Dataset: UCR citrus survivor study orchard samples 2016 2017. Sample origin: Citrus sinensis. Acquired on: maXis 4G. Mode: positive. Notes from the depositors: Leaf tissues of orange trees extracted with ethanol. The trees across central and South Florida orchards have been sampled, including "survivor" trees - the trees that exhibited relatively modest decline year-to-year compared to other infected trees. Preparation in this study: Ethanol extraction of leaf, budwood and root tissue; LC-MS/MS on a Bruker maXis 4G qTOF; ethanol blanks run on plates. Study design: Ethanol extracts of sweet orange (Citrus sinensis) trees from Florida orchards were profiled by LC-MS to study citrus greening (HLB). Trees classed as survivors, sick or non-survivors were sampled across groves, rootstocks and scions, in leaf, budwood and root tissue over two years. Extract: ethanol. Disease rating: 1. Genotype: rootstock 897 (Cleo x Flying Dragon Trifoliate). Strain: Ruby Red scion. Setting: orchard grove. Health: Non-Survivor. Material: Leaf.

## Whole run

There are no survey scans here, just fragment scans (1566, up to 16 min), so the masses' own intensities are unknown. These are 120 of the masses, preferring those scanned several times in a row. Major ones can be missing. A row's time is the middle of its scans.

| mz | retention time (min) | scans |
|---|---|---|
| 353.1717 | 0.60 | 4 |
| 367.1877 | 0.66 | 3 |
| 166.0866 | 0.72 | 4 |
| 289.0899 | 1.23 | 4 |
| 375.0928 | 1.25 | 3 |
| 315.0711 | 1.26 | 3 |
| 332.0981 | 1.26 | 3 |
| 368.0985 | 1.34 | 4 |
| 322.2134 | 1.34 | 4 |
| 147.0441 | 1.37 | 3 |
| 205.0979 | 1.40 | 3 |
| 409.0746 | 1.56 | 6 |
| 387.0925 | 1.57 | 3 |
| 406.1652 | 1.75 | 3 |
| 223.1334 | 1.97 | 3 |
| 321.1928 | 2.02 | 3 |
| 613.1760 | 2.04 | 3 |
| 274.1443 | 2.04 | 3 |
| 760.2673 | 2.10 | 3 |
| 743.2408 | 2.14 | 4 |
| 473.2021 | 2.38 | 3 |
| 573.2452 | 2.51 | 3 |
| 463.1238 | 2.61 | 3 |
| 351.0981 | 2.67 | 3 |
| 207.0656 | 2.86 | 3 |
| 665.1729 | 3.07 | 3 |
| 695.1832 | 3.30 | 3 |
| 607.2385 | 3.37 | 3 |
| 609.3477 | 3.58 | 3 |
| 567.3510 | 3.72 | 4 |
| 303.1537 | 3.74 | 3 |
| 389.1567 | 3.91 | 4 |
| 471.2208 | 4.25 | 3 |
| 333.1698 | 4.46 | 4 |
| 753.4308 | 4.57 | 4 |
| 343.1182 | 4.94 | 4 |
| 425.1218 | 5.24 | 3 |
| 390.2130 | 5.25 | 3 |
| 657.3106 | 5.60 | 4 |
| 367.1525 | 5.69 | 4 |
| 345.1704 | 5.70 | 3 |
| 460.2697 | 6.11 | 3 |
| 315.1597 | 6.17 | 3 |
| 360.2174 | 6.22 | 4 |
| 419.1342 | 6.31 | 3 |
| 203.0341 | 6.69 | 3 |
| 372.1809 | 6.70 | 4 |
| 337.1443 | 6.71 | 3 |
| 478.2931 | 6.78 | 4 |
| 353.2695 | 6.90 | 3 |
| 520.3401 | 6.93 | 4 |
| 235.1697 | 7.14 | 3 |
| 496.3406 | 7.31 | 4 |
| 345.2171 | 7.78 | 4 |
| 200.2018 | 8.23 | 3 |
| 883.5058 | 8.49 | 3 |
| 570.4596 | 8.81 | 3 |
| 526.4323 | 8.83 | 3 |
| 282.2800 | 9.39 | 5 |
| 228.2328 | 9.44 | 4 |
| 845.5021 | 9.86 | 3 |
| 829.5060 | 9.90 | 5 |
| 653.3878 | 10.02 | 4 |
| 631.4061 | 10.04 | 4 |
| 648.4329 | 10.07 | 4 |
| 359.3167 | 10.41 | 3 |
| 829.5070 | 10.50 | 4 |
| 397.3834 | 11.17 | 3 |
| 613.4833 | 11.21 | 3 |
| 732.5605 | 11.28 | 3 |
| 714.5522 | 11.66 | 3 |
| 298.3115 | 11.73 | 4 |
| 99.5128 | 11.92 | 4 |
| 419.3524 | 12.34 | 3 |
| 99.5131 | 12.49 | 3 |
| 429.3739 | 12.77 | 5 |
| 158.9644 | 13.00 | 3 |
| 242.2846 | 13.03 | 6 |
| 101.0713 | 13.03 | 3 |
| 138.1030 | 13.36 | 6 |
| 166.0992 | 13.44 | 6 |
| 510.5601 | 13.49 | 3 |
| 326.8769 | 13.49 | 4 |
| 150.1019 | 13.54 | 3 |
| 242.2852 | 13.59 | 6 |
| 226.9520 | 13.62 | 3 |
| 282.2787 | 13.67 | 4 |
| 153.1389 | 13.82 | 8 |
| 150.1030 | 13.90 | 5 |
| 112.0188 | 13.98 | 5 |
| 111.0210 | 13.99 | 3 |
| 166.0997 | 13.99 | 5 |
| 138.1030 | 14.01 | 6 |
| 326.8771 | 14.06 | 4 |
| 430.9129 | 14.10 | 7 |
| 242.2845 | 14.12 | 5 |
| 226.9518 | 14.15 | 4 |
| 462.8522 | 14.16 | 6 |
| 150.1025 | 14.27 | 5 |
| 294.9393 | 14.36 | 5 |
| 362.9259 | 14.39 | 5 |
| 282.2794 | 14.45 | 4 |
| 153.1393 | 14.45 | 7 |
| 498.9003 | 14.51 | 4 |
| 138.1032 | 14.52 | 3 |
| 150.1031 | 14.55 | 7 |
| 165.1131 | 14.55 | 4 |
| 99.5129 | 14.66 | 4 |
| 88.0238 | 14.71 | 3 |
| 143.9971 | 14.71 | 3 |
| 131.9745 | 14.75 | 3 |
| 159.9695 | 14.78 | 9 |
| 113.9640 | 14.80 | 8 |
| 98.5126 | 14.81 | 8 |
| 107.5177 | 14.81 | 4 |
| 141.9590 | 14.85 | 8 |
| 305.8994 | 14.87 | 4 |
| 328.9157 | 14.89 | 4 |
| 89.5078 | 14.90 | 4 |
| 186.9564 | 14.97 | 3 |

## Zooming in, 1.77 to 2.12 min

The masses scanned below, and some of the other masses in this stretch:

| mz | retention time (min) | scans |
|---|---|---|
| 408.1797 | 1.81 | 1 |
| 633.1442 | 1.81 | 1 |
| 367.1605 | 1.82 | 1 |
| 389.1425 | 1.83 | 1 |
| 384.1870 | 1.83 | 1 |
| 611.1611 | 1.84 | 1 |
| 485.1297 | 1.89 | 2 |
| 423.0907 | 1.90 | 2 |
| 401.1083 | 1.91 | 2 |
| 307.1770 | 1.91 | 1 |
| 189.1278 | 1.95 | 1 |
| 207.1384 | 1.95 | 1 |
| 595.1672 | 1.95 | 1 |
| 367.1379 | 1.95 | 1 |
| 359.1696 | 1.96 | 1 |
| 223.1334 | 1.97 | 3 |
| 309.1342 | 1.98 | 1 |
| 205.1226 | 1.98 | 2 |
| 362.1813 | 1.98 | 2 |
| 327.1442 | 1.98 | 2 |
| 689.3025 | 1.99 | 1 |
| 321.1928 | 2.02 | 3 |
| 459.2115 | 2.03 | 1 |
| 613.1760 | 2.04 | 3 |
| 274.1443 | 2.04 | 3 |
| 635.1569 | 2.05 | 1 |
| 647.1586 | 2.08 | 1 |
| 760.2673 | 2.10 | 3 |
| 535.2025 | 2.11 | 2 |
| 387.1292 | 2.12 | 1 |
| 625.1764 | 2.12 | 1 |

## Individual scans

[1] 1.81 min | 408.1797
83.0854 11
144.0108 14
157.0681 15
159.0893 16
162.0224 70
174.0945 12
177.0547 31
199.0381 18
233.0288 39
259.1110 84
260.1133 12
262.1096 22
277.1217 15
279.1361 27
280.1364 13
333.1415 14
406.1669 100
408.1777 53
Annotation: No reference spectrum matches. Formula: undetermined. Losses from the precursor: C5H7NO3 to 279.1361. Small ions: 83.0854 C6H11+.

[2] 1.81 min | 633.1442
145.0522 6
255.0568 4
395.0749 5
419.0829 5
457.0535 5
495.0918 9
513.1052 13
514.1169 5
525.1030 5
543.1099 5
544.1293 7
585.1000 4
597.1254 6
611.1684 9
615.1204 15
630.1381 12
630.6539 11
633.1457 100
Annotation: Fragment formulas: 543.1099 C24H24NaO13+, 395.0749 C19H16NaO8+. The ion is C27H30NaO16+.

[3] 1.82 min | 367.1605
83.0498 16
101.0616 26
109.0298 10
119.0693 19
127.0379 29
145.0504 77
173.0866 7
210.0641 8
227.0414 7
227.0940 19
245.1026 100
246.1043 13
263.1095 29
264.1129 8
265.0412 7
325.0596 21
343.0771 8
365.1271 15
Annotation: The ion is C15H27O10+.

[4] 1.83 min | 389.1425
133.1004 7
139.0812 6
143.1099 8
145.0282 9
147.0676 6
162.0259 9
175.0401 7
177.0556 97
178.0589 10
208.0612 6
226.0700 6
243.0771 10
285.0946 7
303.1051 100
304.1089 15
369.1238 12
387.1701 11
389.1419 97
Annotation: Likely formula C15H26O10 ([M+Na]+, ion C15H26NaO10+). A better scan would help confirm this.

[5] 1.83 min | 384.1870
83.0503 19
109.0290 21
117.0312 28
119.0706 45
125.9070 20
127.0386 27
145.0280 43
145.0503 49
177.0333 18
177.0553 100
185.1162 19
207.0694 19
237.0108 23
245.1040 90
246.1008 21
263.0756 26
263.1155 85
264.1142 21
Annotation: Appears at about the same time as scan 4, and the two masses fit one molecule, C15H26O10, as [M+Na]+ there and [M+NH4]+ here. That would make the ion C15H30NO10+.

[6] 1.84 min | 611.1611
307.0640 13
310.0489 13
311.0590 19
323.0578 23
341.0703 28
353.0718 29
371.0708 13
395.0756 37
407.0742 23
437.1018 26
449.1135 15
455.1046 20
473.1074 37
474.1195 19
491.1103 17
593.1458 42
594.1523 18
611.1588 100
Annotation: Fragment formulas: 473.1074 C23H21O11+, 353.0718 C12H17O12+, 323.0578 C18H11O6+. The ion is C27H31O16+.

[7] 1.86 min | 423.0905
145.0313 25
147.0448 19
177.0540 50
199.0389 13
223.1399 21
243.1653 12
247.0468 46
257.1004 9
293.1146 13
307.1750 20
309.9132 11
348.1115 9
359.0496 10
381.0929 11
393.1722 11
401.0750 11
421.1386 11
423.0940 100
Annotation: Best ion formula, uncertain: C17H20NaO11+. A better scan would help confirm this.

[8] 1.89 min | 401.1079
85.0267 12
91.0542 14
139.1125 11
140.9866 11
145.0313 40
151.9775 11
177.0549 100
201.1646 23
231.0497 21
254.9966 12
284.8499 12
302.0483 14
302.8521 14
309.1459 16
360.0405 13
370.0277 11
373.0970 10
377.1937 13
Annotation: Best ion formula, uncertain: C17H21O11+.

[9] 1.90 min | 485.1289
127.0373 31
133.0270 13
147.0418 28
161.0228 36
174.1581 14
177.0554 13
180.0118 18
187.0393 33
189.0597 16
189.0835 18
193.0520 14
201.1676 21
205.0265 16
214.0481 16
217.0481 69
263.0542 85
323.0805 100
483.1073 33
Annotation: Best ion formula, uncertain: C21H25O13+. A better scan would help confirm this.

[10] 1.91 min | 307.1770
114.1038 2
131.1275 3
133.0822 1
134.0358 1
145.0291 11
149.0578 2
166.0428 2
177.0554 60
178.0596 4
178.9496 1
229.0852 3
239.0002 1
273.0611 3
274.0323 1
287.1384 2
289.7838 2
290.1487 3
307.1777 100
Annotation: Likely formula C15H22N4O3 ([M+H]+, ion C15H23N4O3+). A better scan would help confirm this.
Possible structures for C15H22N4O3 [M+H]+ (probability):
- Feruloyl agmatine, COc1cc(C=CC(=O)NCCCCNC(=N)N)ccc1O: 0.28
- something else: 0.72

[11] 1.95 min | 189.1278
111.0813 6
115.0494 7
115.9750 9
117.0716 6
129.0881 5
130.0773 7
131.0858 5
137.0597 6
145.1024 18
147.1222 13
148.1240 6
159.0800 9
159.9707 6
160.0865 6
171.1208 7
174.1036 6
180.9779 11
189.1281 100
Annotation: Assigned product ions: 159.0800 C11H11O+, 145.1024 C11H13+, 131.0858 C10H11+, 111.0813 C7H11O+. Likely formula C13H16O ([M+H]+, ion C13H17O+).

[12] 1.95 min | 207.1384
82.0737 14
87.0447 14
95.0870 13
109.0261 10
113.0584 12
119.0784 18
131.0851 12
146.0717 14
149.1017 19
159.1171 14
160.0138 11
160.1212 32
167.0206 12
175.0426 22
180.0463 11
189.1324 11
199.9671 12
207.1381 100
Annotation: Peaks explained: 159.1171 C12H15+, 131.0851 C10H11+, 87.0447 C4H7O2+. The ion is C13H19O2+.

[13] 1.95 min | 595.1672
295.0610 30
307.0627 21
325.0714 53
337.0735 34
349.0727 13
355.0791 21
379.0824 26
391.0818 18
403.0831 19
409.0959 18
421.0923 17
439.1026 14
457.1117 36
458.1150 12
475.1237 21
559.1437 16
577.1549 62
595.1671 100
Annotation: Putatively Vicenin 2 (C27H30O15, [M+H]+): C1(O)C(c2c(O)c(C3OC(CO)C(O)C(O)C3O)c(O)c3c(=O)cc(-c4ccc(O)cc4)oc23)OC(CO)C(O)C1O Ambiguous: 5,7-dihydroxy-3-(4-hydroxyphenyl)-6,8-bis[3,4,5-trihydroxy-6-(hydroxymethyl)oxan-2-yl]chromen-4-one (O=c1c(-c2ccc(O)cc2)coc2c(C3OC(CO)C(O)C(O)C3O)c(O)c(C3OC(CO)C(O)C(O)C3O)c(O)c12) fits too.

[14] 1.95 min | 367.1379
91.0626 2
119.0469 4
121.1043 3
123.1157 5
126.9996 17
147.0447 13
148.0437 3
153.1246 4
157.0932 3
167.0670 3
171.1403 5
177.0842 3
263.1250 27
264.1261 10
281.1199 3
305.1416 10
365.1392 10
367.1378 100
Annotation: Best ion formula, uncertain: C16H24NaO8+. A better scan would help confirm this.

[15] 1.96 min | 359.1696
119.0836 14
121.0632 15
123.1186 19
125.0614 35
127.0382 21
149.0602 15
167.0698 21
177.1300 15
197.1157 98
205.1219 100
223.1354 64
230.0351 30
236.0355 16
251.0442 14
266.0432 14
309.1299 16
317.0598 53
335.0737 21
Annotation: Best ion formula, uncertain: C17H27O8+. A better scan would help confirm this. Some main peaks are unassigned, so the spectrum may be mixed.

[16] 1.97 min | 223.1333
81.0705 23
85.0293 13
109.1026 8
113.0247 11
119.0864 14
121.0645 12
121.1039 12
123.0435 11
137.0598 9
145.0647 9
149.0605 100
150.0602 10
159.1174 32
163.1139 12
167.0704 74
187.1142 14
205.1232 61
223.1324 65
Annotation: Fragment formulas: 167.0704 C9H11O3+, 149.0605 C9H9O2+. The ion is C13H19O3+.

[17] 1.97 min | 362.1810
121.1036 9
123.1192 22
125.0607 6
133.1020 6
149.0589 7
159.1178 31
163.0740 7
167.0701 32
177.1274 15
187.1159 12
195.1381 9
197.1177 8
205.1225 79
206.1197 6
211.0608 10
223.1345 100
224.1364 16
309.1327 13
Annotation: Assigned ions: 223.1345 C13H19O3+, 205.1225 C13H17O2+, 167.0701 C9H11O3+. Likely formula C16H24O8 ([M+NH4]+, ion C16H28NO8+).

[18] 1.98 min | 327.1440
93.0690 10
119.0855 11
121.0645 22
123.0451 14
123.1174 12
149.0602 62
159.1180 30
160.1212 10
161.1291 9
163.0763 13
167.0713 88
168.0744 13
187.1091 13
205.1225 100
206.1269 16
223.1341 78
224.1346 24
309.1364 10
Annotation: Appears at about the same time as scan 17, and together they fit one molecule, C16H24O8, as [M+NH4]+ there and [M+H-H2O]+ here. The ion is then C16H23O7+.

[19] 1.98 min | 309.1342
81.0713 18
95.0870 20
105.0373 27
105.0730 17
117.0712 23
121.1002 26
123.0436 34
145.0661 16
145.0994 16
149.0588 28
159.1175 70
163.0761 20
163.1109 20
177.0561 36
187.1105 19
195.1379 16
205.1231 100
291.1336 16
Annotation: Peaks explained: 205.1231 C13H17O2+, 177.0561 C10H9O3+, 163.0761 C10H11O2+, 159.1175 C12H15+, 123.0436 C7H7O2+, 117.0712 C9H9+. Best ion formula, uncertain: C16H21O6+.
Possible structures for C16H20O6 [M+H]+ (probability):
- CCCCCC1(c2ccc(O)c(OC)c2)OC(=O)CC(=O)O1: 0.10
- something else: 0.90

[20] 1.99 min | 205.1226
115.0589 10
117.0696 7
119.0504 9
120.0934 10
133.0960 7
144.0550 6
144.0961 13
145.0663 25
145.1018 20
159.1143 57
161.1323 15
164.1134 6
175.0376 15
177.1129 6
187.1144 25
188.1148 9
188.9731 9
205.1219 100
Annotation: Peaks explained: 161.1323 C12H17+, 145.1018 C11H13+, 145.0663 C10H9O+. Likely formula C13H16O2 ([M+H]+, ion C13H17O2+).

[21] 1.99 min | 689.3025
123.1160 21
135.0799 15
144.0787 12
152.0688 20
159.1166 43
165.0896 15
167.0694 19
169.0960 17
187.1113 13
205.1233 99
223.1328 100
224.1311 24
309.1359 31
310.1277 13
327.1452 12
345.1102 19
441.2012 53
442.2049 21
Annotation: Elutes with scan 17, and the two masses fit one molecule, C16H24O8, as [M+NH4]+ there and [2M+H]+ here. So this ion is probably C32H49O16+.

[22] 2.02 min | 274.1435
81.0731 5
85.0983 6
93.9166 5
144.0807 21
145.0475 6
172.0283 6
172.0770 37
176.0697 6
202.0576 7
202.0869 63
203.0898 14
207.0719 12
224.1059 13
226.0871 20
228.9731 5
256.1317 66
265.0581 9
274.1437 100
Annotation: Best ion formula, uncertain: C16H20NO3+. A better scan would help confirm this.
Possible structures (probability):
- Edulinine, COc1c(CC(O)C(C)(C)O)c(=O)n(C)c2ccccc12 as [M+H-H2O]+: 0.21
- OC1CCC23CCN(Cc4cc5c(cc42)OCO5)C3C1 as [M+H]+: 0.04
- something else: 0.75

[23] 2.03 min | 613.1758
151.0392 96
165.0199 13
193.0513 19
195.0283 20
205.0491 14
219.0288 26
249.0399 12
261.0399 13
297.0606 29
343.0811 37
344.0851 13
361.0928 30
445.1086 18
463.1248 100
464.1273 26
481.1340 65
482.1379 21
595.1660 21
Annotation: Likely formula C27H32O16 ([M+H]+, ion C27H33O16+).

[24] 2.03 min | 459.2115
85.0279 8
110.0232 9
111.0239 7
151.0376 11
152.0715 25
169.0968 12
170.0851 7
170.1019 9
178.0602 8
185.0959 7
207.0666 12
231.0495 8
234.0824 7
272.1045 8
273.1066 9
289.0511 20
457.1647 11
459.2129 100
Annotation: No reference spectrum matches. Formula: undetermined. Small ions: 152.0715 C8H10NO2+.

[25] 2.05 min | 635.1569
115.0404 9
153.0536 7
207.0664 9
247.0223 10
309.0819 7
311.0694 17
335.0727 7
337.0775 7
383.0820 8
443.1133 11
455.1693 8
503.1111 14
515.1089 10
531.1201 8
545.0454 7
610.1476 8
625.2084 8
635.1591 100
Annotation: Appears at about the same time as scan 23, and the two masses fit one molecule, C27H32O16, as [M+H]+ there and [M+Na]+ here. The ion is then C27H32NaO16+.

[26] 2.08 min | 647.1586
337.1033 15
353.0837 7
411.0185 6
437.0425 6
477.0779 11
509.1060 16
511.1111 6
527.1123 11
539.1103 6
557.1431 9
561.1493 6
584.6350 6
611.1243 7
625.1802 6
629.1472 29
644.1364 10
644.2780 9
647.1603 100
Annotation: Fragments: 629.1472 C28H30NaO15+, 561.1493 C23H29O16+, 509.1060 C24H22NaO11+. The ion is C28H32NaO16+.

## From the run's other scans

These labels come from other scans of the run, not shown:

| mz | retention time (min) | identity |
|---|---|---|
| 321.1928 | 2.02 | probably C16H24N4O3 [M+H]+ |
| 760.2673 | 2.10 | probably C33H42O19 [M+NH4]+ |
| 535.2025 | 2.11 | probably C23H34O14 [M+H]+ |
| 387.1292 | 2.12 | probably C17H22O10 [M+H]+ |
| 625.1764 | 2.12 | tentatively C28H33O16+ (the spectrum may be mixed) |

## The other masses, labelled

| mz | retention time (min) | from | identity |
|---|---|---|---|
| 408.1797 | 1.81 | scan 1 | unknown |
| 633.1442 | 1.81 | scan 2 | probably C27H30NaO16+ |
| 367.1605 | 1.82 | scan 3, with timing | probably [M+H]+ of the molecule that gives 389.1425 (C15H26O10) |
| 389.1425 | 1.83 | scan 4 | probably C15H26O10 [M+Na]+ |
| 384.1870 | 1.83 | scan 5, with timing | probably [M+NH4]+ of the molecule that gives 389.1425 (C15H26O10) |
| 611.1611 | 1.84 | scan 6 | probably C27H31O16+ |
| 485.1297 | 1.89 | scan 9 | tentatively C21H25O13+ |
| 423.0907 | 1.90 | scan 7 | tentatively C17H20NaO11+ |
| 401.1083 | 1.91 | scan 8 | tentatively C17H21O11+ |
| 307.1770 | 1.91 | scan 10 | probably C15H22N4O3 [M+H]+ |
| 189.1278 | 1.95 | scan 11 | probably C13H16O [M+H]+ |
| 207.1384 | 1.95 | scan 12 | probably C13H19O2+ |
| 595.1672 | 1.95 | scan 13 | putatively Vicenin 2 or an isomer, C27H30O15 [M+H]+ |
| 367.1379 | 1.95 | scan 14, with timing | probably [M+Na]+ of the molecule that gives 362.1813 (C16H24O8) |
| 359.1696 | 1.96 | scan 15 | tentatively C17H27O8+ (the spectrum may be mixed) |
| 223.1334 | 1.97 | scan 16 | C13H19O3+ |
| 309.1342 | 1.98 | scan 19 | tentatively C16H21O6+ |
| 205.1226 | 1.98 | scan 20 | probably C13H16O2 [M+H]+ |
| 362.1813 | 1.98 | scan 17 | probably C16H24O8 [M+NH4]+ |
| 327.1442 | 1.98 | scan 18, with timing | probably [M+H-H2O]+ of the molecule that gives 362.1813 (C16H24O8) |
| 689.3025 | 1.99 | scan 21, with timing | probably [2M+H]+ of the molecule that gives 362.1813 (C16H24O8) |
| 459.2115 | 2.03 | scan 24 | unknown |
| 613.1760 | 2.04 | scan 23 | probably C27H32O16 [M+H]+ |
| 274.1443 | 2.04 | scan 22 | tentatively C16H20NO3+ |
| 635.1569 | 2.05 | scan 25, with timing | probably [M+Na]+ of the molecule that gives 613.1760 (C27H32O16) |
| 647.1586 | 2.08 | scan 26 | probably C28H32NaO16+ |

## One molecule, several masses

- At 1.83 min, 3 masses probably come from one molecule, C15H26O10: 389.1425 [M+Na]+, 367.1605 [M+H]+ and 384.1870 [M+NH4]+.
- At 1.98 min, 4 masses probably come from one molecule, C16H24O8: 362.1813 [M+NH4]+, 367.1379 [M+Na]+, 327.1442 [M+H-H2O]+ and 689.3025 [2M+H]+.
- At 2.04 min, 2 masses probably come from one molecule, C27H32O16: 613.1760 [M+H]+ and 635.1569 [M+Na]+.